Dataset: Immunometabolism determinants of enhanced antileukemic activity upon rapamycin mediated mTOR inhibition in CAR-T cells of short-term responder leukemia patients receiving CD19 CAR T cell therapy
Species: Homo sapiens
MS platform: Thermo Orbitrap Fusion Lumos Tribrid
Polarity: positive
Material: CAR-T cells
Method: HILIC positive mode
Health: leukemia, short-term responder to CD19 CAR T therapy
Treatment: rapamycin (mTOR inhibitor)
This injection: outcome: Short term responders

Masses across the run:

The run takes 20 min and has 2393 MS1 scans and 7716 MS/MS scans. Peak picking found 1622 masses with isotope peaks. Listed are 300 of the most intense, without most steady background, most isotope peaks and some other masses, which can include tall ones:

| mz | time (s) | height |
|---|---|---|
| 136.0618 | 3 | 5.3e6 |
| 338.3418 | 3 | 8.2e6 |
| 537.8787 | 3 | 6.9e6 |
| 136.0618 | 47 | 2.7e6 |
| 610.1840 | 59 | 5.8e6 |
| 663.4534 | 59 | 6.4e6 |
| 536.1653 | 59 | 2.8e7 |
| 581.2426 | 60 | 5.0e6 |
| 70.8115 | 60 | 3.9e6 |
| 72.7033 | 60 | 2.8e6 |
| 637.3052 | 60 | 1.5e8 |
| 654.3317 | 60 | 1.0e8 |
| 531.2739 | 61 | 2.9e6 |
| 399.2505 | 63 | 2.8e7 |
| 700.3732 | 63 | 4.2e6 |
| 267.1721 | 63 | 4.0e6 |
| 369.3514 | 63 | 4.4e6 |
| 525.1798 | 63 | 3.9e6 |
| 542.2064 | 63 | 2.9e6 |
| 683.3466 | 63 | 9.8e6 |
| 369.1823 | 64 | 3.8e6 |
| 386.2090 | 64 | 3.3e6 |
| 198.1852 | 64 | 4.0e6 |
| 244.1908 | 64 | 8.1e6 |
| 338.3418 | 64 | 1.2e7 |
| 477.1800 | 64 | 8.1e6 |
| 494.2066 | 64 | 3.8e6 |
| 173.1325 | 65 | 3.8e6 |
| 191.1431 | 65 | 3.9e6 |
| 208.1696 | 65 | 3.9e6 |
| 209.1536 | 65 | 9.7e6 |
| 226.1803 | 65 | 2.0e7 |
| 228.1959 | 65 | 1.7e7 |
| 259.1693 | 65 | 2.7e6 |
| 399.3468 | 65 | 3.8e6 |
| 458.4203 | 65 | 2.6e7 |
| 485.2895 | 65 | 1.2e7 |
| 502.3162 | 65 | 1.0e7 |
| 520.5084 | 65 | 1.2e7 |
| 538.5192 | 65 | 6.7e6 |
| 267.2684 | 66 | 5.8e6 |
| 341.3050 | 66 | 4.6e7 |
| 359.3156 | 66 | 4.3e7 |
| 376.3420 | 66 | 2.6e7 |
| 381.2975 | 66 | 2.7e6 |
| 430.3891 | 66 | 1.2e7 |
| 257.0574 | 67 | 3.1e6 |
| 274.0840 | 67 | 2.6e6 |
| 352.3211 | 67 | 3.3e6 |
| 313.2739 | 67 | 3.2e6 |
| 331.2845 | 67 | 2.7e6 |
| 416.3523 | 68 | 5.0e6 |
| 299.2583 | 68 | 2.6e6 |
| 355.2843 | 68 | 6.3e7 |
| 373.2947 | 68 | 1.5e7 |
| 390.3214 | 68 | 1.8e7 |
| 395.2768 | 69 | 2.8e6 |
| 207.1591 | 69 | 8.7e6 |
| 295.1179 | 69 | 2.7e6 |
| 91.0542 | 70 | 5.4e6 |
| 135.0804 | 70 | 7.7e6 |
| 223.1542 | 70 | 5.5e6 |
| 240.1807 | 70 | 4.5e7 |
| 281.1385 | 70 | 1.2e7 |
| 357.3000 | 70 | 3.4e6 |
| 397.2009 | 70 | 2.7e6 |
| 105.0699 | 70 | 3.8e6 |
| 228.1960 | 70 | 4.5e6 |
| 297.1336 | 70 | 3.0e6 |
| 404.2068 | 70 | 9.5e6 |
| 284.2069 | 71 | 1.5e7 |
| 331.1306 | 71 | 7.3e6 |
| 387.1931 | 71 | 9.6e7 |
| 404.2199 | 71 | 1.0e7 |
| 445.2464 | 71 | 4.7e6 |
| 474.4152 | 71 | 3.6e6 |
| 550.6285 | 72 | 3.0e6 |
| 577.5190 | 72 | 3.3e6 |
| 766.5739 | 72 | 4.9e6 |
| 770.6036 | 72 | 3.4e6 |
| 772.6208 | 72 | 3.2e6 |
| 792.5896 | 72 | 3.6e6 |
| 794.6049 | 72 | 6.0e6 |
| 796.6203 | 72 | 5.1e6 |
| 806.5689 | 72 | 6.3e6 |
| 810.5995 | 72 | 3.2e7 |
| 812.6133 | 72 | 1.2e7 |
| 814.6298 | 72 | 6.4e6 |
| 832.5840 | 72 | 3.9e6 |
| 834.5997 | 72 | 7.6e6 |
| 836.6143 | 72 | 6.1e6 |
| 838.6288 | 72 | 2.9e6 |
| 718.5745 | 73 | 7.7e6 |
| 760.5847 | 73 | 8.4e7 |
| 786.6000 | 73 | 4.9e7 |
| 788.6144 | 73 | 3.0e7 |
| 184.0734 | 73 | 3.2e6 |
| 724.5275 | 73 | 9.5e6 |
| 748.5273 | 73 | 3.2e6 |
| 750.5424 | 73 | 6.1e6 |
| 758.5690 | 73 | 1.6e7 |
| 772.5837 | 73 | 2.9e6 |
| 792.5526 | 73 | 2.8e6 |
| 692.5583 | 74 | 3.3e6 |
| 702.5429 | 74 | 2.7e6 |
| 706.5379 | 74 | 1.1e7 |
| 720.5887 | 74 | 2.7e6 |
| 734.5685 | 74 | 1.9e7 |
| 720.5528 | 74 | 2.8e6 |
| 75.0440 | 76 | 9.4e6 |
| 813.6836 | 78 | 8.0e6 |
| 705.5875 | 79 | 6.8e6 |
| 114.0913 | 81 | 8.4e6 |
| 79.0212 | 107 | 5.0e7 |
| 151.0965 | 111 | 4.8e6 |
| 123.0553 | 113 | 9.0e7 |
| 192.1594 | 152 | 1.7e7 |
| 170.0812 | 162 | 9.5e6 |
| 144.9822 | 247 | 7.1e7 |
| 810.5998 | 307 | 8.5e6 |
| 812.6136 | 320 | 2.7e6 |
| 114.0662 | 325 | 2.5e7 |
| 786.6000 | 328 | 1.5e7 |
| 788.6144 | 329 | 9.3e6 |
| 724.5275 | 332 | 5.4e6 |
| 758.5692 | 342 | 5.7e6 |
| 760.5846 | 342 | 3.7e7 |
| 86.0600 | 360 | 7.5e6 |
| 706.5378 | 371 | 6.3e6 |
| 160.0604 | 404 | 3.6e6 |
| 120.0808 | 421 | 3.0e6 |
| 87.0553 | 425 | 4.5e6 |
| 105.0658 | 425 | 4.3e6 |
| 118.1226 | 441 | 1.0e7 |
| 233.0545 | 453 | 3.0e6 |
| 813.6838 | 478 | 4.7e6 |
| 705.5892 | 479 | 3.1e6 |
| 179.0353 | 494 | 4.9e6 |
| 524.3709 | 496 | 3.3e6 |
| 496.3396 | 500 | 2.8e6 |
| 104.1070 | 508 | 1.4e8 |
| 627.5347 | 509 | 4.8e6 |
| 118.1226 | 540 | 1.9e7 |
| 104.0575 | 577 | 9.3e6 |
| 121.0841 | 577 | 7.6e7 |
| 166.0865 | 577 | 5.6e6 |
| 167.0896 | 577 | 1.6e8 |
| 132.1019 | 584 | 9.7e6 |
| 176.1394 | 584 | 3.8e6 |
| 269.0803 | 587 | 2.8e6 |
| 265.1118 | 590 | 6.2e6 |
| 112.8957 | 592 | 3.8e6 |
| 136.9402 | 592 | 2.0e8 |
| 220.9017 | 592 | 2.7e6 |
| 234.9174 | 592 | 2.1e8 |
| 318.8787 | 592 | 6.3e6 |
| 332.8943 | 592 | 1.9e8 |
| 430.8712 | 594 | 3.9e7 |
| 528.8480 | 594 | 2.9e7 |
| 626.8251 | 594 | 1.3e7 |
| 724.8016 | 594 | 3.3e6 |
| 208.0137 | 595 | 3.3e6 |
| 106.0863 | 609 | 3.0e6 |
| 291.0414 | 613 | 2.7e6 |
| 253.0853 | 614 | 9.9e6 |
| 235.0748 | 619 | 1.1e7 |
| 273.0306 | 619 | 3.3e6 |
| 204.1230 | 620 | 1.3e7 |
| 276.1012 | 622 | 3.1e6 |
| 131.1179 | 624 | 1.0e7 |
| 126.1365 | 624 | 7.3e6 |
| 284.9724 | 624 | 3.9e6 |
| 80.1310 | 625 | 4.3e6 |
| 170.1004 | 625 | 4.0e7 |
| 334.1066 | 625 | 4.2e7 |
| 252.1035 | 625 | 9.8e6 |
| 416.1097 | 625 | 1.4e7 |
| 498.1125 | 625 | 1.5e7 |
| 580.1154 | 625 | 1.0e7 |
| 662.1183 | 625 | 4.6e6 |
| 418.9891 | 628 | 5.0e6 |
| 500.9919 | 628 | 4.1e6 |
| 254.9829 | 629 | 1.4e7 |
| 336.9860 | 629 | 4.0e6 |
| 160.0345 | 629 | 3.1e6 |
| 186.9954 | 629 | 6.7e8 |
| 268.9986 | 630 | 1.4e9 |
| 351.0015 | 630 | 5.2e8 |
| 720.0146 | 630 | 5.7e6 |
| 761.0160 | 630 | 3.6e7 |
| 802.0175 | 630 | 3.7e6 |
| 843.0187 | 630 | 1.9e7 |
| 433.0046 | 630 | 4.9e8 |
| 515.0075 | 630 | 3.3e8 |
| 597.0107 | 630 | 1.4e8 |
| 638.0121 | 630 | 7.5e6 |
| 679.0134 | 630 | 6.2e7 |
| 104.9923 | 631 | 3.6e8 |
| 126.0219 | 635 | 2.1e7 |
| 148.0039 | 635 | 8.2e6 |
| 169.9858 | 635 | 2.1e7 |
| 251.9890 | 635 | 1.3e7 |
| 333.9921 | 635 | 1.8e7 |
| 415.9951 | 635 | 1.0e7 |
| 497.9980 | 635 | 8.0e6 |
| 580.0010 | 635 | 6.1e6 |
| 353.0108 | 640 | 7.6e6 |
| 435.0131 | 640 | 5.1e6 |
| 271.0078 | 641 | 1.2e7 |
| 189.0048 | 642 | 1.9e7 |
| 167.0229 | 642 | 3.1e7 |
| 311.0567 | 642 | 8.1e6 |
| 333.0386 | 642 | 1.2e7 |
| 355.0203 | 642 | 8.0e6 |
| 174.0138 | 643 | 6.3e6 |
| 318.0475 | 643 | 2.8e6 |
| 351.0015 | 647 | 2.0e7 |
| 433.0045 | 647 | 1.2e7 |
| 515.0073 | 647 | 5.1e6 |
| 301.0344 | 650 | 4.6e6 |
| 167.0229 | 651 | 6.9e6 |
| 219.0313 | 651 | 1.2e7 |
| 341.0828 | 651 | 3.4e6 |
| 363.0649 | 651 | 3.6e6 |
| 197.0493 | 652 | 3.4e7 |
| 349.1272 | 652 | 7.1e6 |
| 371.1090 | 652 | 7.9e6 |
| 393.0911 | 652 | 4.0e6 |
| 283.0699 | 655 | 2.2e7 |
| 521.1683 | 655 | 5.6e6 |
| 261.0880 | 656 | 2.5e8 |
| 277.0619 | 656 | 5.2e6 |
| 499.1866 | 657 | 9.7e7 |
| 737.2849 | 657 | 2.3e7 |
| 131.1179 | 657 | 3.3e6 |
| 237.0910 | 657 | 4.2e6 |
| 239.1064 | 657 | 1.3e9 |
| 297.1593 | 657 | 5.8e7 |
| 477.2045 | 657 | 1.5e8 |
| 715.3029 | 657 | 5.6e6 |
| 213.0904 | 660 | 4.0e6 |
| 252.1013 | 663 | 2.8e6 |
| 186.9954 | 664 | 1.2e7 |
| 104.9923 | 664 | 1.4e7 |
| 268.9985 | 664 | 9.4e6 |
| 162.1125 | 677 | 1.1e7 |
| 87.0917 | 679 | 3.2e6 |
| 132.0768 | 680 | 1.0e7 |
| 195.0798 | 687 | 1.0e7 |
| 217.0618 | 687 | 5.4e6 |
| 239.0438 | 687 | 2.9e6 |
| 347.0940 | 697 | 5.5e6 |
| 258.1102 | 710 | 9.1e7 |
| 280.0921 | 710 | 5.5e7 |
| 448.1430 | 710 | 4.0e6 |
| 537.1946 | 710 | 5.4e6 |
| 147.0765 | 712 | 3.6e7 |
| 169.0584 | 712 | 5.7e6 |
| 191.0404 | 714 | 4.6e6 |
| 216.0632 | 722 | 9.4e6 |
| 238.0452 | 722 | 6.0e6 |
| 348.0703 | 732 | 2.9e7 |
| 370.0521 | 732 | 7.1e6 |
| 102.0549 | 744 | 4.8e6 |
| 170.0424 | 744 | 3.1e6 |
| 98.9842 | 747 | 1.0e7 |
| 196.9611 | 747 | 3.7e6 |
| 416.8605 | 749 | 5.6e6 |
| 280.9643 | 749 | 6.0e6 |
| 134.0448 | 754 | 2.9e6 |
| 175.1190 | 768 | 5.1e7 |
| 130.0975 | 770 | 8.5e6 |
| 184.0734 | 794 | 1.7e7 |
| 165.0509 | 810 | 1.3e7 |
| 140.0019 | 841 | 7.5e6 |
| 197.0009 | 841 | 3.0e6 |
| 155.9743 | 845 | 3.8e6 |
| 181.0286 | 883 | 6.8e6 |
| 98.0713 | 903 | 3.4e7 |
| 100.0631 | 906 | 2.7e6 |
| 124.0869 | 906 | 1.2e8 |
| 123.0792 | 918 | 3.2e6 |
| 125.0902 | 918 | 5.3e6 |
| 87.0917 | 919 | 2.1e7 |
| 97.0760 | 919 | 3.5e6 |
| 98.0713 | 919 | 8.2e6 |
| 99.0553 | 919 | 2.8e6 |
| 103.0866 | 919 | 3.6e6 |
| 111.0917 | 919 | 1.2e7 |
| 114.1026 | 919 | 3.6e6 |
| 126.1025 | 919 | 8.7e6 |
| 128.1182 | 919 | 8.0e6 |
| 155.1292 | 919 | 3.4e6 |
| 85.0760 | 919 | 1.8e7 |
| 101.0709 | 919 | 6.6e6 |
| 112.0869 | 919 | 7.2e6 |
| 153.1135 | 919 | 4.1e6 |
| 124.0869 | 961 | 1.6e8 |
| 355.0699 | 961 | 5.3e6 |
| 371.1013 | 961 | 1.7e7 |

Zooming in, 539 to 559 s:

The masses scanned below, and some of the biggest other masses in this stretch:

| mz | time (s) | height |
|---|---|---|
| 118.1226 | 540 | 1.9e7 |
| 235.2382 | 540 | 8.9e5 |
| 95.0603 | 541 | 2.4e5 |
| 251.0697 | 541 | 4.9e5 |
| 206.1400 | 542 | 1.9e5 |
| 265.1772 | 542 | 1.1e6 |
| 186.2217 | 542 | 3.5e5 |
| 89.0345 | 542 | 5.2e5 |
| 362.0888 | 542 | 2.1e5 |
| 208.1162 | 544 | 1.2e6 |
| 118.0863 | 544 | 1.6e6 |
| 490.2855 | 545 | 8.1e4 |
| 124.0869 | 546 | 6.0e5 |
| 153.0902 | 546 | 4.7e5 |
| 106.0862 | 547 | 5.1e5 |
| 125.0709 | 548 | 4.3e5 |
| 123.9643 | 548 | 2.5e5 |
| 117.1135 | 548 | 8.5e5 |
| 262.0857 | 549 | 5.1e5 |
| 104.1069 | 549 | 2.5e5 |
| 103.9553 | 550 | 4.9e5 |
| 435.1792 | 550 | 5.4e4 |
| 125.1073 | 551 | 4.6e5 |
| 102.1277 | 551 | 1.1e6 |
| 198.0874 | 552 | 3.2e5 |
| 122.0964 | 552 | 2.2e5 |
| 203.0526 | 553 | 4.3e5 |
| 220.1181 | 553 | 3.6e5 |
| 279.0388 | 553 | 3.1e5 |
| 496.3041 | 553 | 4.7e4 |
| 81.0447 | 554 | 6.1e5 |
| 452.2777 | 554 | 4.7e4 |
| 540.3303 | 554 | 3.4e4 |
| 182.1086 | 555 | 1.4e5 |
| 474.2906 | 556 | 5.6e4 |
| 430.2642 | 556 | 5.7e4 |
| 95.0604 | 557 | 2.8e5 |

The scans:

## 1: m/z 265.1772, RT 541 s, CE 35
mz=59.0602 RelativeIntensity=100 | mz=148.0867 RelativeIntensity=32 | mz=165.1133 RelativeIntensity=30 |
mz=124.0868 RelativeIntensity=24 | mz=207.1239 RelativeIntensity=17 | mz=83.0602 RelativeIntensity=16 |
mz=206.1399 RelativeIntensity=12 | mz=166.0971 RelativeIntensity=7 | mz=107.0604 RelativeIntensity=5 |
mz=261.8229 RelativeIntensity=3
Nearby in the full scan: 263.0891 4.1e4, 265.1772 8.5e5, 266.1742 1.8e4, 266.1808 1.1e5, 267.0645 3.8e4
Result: Best ion formula, uncertain: C12H21N6O+. This ion alone may not settle the call. Estimated probability 0.63.
Fragment ions: 59.0602 C2H7N2+; 83.0602 C4H7N2+; 107.0604 C6H7N2+; 124.0868 C6H10N3+; 148.0867 C8H10N3+; 165.1133 C8H13N4+; 166.0971 C8H12N3O+ loss of C4H9N3; 206.1399 C10H16N5+ loss of C2H5NO; 207.1239 C10H15N4O+ loss of C2H6N2

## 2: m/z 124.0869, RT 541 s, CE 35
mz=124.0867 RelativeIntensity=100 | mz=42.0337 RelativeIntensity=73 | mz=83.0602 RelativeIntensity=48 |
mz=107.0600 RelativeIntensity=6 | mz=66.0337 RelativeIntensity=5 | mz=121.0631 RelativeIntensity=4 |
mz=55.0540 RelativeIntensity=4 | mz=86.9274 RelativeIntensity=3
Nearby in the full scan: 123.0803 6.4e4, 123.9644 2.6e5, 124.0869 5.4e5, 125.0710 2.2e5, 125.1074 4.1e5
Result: Ion formula C6H10N3+; adduct and structure open. Estimated probability 0.98.
Fragment ions: 42.0337 C2H4N+ loss of C4H6N2; 55.0540 C4H7+ loss of C2H3N3; 66.0337 C4H4N+ loss of C2H6N2; 83.0602 C4H7N2+ loss of C2H3N; 107.0600 C6H7N2+ loss of NH3; 124.0867 C6H10N3+ precursor

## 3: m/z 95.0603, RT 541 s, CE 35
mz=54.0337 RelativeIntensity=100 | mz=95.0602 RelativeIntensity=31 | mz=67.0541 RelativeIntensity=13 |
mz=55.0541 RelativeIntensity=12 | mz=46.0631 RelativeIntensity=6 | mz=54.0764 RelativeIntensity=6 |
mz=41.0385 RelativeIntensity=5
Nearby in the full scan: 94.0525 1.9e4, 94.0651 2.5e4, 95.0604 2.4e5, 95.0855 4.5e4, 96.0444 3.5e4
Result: Ion formula C5H7N2+; adduct and structure open. Estimated probability 1.00.
Fragment ions: 41.0385 C3H5+ loss of C2H2N2; 54.0337 C3H4N+ loss of C2H3N; 55.0541 C4H7+ loss of CN2; 95.0602 C5H7N2+ precursor

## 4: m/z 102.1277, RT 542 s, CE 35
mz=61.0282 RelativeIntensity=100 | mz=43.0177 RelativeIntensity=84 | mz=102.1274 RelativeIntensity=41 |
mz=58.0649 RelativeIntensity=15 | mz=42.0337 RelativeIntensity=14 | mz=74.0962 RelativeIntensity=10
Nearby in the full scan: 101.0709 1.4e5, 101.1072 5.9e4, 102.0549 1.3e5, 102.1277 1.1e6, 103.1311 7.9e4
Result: Ion formula C6H16N+; adduct and structure open. Some main peaks are unassigned, so the spectrum may be mixed.

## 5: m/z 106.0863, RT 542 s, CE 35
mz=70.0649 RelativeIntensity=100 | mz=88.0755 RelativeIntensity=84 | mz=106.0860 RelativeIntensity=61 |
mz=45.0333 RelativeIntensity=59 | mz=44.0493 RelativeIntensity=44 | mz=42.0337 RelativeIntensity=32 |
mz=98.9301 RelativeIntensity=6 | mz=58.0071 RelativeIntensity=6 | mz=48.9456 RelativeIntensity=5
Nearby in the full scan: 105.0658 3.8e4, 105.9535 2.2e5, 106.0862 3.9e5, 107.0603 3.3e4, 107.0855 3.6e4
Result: [M+H]+, C4H11NO2, OCCNCCO, Diethanolamine [level 2] No standard was run, so an isomer is possible.
Fragment ions: 42.0337 C2H4N+; 44.0493 C2H6N+ loss of C2H6O2; 45.0333 C2H5O+ loss of C2H7NO; 70.0649 C4H8N+ loss of 2 H2O; 88.0755 C4H10NO+ loss of H2O; 106.0860 C4H12NO2+ precursor

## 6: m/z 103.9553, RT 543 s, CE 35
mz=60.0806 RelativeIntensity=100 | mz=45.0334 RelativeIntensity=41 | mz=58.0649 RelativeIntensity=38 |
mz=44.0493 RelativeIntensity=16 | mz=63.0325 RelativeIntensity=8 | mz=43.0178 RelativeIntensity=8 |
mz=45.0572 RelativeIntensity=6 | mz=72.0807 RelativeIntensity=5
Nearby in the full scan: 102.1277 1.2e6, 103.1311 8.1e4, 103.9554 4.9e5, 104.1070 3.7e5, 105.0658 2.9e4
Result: Unknown.

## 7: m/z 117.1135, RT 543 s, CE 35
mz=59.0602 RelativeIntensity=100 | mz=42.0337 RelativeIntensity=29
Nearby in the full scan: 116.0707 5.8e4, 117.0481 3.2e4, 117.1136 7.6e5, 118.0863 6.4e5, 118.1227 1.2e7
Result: Ion formula C4H13N4+; adduct and structure open. Estimated probability 1.00.
Fragment ions: 42.0337 C2H4N+ loss of C2H9N3; 59.0602 C2H7N2+ loss of C2H6N2

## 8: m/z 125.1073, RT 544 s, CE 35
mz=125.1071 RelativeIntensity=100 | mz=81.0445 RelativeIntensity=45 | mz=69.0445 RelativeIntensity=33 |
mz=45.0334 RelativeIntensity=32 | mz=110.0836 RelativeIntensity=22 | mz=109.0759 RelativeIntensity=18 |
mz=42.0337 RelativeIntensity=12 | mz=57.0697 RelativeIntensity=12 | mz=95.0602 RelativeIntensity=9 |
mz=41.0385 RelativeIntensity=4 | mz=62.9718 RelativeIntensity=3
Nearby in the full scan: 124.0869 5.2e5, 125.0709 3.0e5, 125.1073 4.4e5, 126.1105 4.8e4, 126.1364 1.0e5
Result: Ion formula C7H13N2+; adduct and structure open. Estimated probability 1.00. Class: Azoles.
Fragment ions: 41.0385 C3H5+ loss of C4H8N2; 42.0337 C2H4N+ loss of C5H9N; 57.0697 C4H9+ loss of C3H4N2; 69.0445 C3H5N2+ loss of C4H8; 81.0445 C4H5N2+ loss of C3H8; 95.0602 C5H7N2+ loss of C2H6; 109.0759 C6H9N2+ loss of CH4; 125.1071 C7H13N2+ precursor

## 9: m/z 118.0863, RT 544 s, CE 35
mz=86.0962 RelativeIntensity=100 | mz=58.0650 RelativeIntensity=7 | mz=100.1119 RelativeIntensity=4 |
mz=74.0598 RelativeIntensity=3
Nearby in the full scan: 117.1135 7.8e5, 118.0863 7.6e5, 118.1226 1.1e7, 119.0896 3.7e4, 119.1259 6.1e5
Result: Ion formula C5H12NO2+; adduct and structure open. The spectrum may be mixed.

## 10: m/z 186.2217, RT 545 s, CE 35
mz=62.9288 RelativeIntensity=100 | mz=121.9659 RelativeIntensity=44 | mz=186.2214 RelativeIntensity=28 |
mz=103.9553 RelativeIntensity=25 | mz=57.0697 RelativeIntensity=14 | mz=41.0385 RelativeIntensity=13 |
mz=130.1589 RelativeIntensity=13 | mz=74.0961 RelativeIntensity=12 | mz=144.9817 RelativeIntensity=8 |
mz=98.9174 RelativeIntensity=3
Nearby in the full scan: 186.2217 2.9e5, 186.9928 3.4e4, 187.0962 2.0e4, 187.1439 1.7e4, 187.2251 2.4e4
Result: Ion formula C12H28N+; adduct and structure open. A better scan would help confirm this. Some main peaks are unassigned, so the spectrum may be mixed.

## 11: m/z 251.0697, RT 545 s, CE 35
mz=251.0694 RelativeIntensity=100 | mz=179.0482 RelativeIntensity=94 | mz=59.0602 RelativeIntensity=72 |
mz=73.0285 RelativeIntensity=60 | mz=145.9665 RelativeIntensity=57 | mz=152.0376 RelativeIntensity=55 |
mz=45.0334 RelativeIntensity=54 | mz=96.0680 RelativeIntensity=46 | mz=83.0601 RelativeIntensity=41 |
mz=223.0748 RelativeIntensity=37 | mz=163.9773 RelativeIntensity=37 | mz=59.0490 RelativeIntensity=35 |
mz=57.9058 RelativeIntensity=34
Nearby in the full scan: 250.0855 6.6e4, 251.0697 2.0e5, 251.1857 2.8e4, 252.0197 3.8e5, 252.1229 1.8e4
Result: Ion formula C8H15N2O5S+; adduct and structure open. A better scan would help confirm this. Estimated probability 0.93.
Fragment ions: 45.0334 C2H5O+; 59.0490 C3H7O+; 59.0602 C2H7N2+; 73.0285 C3H5O2+; 83.0601 C4H7N2+; 145.9665 C4H2O4S+•; 152.0376 C4H10NO3S+ loss of C4H5NO2; 179.0482 C5H11N2O3S+ loss of C3H4O2; 223.0748 C7H15N2O4S+ loss of CO; 251.0694 C8H15N2O5S+ precursor

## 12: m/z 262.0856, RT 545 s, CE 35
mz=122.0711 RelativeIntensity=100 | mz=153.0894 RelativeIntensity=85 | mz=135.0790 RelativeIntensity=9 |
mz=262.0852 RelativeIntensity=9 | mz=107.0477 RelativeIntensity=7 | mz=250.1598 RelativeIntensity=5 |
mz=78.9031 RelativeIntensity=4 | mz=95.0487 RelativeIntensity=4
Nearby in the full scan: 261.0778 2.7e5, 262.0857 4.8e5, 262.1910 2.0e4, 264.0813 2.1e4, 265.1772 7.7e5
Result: Ranked ion formulas (unconfirmed): C9H16N3O4S+ 0.88. If right, neutral C9H15N3O4S, [M+H]+. Assuming C9H16N3O4S+: assigned product ions: 122.0711 C6H8N3+, 95.0487 C6H7O+.

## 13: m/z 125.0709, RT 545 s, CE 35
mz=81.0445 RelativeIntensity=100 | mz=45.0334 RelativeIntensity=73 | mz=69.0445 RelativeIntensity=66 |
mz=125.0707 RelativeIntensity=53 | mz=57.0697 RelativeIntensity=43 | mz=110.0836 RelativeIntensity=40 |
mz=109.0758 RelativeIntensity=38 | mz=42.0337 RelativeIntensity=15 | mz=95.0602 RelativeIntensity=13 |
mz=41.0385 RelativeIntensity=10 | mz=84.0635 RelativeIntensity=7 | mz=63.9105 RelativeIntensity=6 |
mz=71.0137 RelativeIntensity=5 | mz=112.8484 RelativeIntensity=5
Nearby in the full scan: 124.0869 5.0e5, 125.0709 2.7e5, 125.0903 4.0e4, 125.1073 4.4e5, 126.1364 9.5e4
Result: Ion formula C6H9N2O+; adduct and structure open. Estimated probability 1.00.
Fragment ions: 41.0385 C3H5+ loss of C3H4N2O; 42.0337 C2H4N+ loss of C4H5NO; 45.0334 C2H5O+ loss of C4H4N2; 57.0697 C4H9+ loss of C2N2O; 69.0445 C3H5N2+ loss of C3H4O; 81.0445 C4H5N2+ loss of C2H4O; 95.0602 C5H7N2+ loss of CH2O; 125.0707 C6H9N2O+ precursor
Candidates for C6H9N2O [M]+, with the chance of each: 2-pyrimidin-1-ium-1-ylethanol, OCC[n+]1cccnc1 0.11; OCC[n+]1ccncc1 (in silico) 0.07; OCC[n+]1ccccn1 (in silico) 0.05; not listed 0.77

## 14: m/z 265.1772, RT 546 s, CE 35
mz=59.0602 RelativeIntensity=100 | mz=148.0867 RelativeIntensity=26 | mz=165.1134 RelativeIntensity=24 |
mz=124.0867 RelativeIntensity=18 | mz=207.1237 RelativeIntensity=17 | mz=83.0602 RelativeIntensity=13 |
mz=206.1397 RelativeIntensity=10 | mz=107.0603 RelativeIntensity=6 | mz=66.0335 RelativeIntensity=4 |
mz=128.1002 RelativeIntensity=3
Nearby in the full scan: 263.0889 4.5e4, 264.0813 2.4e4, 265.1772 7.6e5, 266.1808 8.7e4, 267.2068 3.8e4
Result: Ranked ion formulas (unconfirmed): C12H21N6O+ 0.65. If right, neutral C12H20N6O, [M+H]+. Assuming C12H21N6O+: assigned ions: 207.1237 C10H15N4O+, 206.1397 C10H16N5+, 165.1134 C8H13N4+, 148.0867 C8H10N3+, 124.0867 C6H10N3+, 107.0603 C6H7N2+, 83.0602 C4H7N2+, 59.0602 C2H7N2+.

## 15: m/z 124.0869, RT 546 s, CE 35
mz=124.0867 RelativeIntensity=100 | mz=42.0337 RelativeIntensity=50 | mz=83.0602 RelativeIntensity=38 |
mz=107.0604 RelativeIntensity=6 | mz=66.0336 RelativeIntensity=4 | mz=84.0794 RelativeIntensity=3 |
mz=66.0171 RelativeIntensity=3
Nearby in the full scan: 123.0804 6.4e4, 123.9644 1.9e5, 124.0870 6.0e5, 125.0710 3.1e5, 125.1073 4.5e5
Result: Ion formula C6H10N3+; adduct and structure open. Estimated probability 1.00.
Fragment ions: 42.0337 C2H4N+ loss of C4H6N2; 66.0336 C4H4N+ loss of C2H6N2; 83.0602 C4H7N2+ loss of C2H3N; 107.0604 C6H7N2+ loss of NH3; 124.0867 C6H10N3+ precursor

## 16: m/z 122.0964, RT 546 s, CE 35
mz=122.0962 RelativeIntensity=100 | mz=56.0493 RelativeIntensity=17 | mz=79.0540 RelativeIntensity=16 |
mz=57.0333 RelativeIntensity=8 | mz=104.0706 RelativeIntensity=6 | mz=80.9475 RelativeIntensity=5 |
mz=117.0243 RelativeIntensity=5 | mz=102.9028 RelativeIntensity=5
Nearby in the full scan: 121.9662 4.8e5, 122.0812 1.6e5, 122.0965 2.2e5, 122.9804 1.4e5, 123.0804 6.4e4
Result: Ion formula C8H12N+; adduct and structure open. Estimated probability 0.99.
Fragment ions: 56.0493 C3H6N+ loss of C5H6; 79.0540 C6H7+ loss of C2H5N; 122.0962 C8H12N+ precursor

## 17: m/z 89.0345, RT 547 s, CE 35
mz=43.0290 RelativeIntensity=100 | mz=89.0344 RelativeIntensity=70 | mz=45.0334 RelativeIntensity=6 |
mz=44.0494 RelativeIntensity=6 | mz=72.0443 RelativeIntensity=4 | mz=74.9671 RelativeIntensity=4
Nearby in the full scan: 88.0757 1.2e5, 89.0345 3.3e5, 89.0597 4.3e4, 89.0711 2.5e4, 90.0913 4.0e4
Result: C2H5N2O2+; most likely C2H4N2O2 as [M+H]+. No structure assigned. Estimated probability 0.99. Class: Carboxylic acids and derivatives.

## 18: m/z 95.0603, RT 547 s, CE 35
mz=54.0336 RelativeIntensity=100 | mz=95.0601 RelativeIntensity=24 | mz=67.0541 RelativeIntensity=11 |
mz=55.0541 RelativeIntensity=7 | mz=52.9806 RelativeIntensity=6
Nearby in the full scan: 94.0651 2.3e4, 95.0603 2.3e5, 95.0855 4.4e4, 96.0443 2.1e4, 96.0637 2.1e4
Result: Ion formula C5H7N2+; adduct and structure open. Estimated probability 1.00.
Fragment ions: 54.0336 C3H4N+ loss of C2H3N; 55.0541 C4H7+ loss of CN2; 95.0601 C5H7N2+ precursor

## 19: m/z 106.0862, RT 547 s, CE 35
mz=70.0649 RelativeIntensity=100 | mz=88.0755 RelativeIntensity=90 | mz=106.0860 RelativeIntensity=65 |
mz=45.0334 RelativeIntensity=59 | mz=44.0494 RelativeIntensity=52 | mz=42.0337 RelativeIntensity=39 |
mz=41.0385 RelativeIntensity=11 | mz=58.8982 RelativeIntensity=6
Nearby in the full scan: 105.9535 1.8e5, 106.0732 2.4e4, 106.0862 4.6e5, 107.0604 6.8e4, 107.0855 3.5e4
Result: [M+H]+, C4H11NO2, OCCNCCO, Diethanolamine [level 2].
Fragment ions: 41.0385 C3H5+; 42.0337 C2H4N+; 44.0494 C2H6N+ loss of C2H6O2; 45.0334 C2H5O+ loss of C2H7NO; 70.0649 C4H8N+ loss of 2 H2O; 88.0755 C4H10NO+ loss of H2O; 106.0860 C4H12NO2+ precursor

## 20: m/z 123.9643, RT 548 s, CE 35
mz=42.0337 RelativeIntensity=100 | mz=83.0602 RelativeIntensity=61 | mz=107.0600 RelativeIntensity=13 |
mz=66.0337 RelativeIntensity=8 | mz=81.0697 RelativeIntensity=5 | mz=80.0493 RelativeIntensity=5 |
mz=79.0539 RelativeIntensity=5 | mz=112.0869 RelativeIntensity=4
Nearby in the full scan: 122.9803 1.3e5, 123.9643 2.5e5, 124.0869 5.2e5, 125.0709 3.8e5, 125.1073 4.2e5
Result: Not annotated. The spectrum may be mixed.

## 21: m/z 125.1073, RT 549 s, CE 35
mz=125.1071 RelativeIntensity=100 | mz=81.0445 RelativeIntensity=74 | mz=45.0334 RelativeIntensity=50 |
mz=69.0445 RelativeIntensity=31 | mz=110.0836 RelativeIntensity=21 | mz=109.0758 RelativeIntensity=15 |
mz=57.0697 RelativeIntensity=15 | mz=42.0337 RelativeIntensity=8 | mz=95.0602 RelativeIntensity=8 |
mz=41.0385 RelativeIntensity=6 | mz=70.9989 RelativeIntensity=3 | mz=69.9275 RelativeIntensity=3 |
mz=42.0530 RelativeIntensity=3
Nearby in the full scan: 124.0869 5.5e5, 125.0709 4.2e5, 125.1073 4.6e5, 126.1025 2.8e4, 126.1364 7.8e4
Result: Ion formula C7H13N2+; adduct and structure open. Estimated probability 1.00.
Fragment ions: 41.0385 C3H5+ loss of C4H8N2; 42.0337 C2H4N+ loss of C5H9N; 57.0697 C4H9+ loss of C3H4N2; 69.0445 C3H5N2+ loss of C4H8; 81.0445 C4H5N2+ loss of C3H8; 95.0602 C5H7N2+ loss of C2H6; 109.0758 C6H9N2+ loss of CH4; 125.1071 C7H13N2+ precursor

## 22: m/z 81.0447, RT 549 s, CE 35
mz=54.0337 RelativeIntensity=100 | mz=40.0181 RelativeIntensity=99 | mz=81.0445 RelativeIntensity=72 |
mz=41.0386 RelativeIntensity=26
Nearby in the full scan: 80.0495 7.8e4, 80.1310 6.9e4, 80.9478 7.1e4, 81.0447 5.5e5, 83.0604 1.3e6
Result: Ion formula C4H5N2+; adduct and structure open. Estimated probability 1.00.
Fragment ions: 40.0181 C2H2N+ loss of C2H3N; 41.0386 C3H5+ loss of CN2; 54.0337 C3H4N+ loss of HCN; 81.0445 C4H5N2+ precursor

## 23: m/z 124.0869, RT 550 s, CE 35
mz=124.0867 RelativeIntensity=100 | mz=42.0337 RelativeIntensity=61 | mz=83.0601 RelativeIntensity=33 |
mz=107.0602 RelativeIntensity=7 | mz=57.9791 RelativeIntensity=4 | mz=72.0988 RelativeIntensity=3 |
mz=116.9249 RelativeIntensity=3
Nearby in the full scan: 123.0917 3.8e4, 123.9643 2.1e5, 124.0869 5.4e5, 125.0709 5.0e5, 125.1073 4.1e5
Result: Ion formula C6H10N3+; adduct and structure open. Estimated probability 1.00.
Fragment ions: 42.0337 C2H4N+ loss of C4H6N2; 83.0601 C4H7N2+ loss of C2H3N; 107.0602 C6H7N2+ loss of NH3; 124.0867 C6H10N3+ precursor

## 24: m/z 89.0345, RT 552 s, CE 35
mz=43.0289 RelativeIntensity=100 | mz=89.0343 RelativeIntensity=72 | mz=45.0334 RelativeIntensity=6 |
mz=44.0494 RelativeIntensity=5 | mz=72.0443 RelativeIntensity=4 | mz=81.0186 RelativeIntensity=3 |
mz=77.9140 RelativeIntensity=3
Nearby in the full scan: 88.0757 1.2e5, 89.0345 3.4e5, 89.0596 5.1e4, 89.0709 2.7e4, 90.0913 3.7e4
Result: C2H5N2O2+; most likely C2H4N2O2 as [M+H]+. No structure assigned. Estimated probability 0.99.

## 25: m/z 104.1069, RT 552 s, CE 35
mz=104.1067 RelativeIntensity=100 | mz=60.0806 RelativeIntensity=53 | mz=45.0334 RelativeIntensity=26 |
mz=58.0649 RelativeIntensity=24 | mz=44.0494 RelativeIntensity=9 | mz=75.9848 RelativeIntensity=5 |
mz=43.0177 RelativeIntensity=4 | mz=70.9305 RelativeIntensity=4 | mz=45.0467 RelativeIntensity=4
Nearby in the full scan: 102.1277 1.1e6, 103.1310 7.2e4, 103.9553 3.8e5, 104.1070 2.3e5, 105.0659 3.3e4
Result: Putatively Choline (C5H14NO, [M]+): C[N+](C)(C)CCO A positional isomer or stereoisomer could give the same spectrum.
Fragment ions: 43.0177 C2H3O+; 44.0494 C2H6N+ loss of C3H8O; 45.0334 C2H5O+ loss of C3H9N; 58.0649 C3H8N+ dimethyliminium; 60.0806 C3H10N+ protonated trimethylamine; 104.1067 C5H14NO+ precursor

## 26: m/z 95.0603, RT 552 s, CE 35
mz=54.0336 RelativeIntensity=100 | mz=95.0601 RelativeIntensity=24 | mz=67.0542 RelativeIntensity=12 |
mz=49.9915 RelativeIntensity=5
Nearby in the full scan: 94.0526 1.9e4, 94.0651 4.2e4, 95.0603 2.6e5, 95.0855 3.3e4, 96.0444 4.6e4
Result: Ion formula C5H7N2+; adduct and structure open. Estimated probability 0.99.
Fragment ions: 54.0336 C3H4N+ loss of C2H3N; 95.0601 C5H7N2+ precursor

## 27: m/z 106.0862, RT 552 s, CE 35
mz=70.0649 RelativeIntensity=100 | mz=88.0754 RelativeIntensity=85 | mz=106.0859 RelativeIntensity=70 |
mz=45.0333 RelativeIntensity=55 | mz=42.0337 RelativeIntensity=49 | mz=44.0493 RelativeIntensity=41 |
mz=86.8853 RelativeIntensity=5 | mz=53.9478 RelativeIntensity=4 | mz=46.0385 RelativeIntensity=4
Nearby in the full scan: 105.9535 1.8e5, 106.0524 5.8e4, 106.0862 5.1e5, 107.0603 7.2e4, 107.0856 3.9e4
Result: Neutral formula C4H11NO2 ([M+H]+); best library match Diethanolamine, SMILES OCCNCCO.
Fragment ions: 42.0337 C2H4N+; 44.0493 C2H6N+ loss of C2H6O2; 45.0333 C2H5O+ loss of C2H7NO; 70.0649 C4H8N+ loss of 2 H2O; 88.0754 C4H10NO+ loss of H2O; 106.0859 C4H12NO2+ precursor

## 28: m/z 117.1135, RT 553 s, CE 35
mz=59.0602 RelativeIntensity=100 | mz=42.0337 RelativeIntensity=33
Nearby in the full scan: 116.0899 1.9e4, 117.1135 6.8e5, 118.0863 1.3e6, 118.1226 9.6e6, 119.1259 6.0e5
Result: Ion formula C4H13N4+; adduct and structure open. Estimated probability 0.99.
Fragment ions: 42.0337 C2H4N+ loss of C2H9N3; 59.0602 C2H7N2+ loss of C2H6N2

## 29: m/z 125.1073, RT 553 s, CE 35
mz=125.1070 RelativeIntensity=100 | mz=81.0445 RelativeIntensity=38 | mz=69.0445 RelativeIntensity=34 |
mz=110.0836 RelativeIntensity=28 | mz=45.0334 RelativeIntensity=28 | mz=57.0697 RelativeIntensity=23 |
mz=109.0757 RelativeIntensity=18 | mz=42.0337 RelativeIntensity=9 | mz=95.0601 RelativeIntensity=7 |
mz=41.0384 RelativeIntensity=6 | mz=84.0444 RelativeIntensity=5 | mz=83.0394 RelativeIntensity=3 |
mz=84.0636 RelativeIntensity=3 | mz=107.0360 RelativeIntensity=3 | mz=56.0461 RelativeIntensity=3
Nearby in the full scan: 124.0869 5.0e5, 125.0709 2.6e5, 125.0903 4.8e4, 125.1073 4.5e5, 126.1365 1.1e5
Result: Ion formula C7H13N2+; adduct and structure open. Estimated probability 1.00. Class: Azoles.
Fragment ions: 41.0384 C3H5+ loss of C4H8N2; 42.0337 C2H4N+ loss of C5H9N; 57.0697 C4H9+ loss of C3H4N2; 69.0445 C3H5N2+ loss of C4H8; 81.0445 C4H5N2+ loss of C3H8; 95.0601 C5H7N2+ loss of C2H6; 109.0757 C6H9N2+ loss of CH4; 125.1070 C7H13N2+ precursor

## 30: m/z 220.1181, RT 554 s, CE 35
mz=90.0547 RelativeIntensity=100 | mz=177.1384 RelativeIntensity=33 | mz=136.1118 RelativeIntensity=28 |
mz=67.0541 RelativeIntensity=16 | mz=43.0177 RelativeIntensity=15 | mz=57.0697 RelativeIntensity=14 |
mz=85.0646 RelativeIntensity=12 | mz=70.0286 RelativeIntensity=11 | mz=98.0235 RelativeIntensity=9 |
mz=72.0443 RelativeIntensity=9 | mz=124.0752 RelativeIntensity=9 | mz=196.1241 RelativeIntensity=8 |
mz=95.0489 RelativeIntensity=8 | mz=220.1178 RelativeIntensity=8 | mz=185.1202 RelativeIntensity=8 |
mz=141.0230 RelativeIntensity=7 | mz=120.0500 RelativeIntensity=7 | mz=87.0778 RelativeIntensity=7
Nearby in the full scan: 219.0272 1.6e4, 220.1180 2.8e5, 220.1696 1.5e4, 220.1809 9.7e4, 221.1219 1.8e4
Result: Tentatively pantothenic acid, CC(C)(CO)C(O)C(=O)NCCC(=O)O or a related isomer (C9H17NO5, [M+H]+). Estimated probability 0.63.
Fragment ions: 43.0177 C2H3O+; 57.0697 C4H9+; 67.0541 C5H7+; 70.0286 C3H4NO+; 72.0443 C3H6NO+; 85.0646 C5H9O+; 90.0547 C3H8NO2+; 95.0489 C6H7O+; 98.0235 C4H4NO2+; 124.0752 C7H10NO+; 220.1178 C9H18NO5+ precursor
Candidates for C9H17NO5 [M+H]+, with the chance of each: pantothenic acid, CC(C)(CO)C(O)C(=O)NCCC(=O)O 0.47; 3-[(2,5-dihydroxy-4-methylpentanoyl)amino]propanoic acid, CC(CO)CC(O)C(=O)NCCC(=O)O 0.05; 3-[(3,5-dihydroxy-3-methylpentanoyl)amino]propanoic acid, CC(O)(CCO)CC(=O)NCCC(=O)O 0.05; 3-[(2,4-dihydroxy-4-methylpentanoyl)amino]propanoic acid, CC(C)(O)CC(O)C(=O)NCCC(=O)O 0.04; not listed 0.39

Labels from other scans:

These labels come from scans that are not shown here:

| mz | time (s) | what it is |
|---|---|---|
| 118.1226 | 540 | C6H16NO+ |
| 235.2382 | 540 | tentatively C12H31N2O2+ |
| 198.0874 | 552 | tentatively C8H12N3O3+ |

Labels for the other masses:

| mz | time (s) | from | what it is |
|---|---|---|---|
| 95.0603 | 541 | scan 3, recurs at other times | C5H7N2+ (perhaps background, or a peak's tail) |
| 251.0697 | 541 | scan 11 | probably C8H15N2O5S+ |
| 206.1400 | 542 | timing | probably an in-source fragment of the molecule that gives 265.1772 (tentatively C12H21N6O+) |
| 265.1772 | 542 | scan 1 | tentatively C12H21N6O+ |
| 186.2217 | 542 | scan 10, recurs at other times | probably C12H28N+ (the spectrum may be mixed) (perhaps background, or a peak's tail) |
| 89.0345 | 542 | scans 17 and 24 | probably C2H4N2O2 [M+H]+ |
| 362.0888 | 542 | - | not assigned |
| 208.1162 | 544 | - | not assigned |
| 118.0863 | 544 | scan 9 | probably C5H12NO2+ (the spectrum may be mixed) |
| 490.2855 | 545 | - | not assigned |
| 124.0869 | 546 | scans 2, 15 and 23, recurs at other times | C6H10N3+ (perhaps background, or a peak's tail) |
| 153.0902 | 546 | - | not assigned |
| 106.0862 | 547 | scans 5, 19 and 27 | putatively Diethanolamine, C4H11NO2 [M+H]+, usually a lab contaminant |
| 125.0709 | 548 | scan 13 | C6H9N2O+ |
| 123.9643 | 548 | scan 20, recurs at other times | not assigned (perhaps background, or a peak's tail) |
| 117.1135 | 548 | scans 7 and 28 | C4H13N4+ |
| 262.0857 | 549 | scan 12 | not assigned |
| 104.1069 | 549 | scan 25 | putatively Choline, C5H14NO [M]+ |
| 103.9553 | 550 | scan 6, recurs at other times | not assigned (perhaps background, or a peak's tail) |
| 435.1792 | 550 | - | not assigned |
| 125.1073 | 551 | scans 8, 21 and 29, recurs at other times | C7H13N2+ (perhaps background, or a peak's tail) |
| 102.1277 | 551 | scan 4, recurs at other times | probably C6H16N+ (the spectrum may be mixed) (perhaps background, or a peak's tail) |
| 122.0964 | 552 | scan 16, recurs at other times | C8H12N+ (perhaps background, or a peak's tail) |
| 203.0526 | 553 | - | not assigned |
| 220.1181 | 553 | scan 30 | tentatively pantothenic acid or an isomer, C9H17NO5 [M+H]+ |
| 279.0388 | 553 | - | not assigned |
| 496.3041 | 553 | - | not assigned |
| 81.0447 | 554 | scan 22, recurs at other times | C4H5N2+ (perhaps background, or a peak's tail) |
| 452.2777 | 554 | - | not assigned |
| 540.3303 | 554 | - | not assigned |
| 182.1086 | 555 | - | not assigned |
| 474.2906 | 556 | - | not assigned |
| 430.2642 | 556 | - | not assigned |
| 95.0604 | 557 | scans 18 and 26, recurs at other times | C5H7N2+ (perhaps background, or a peak's tail) |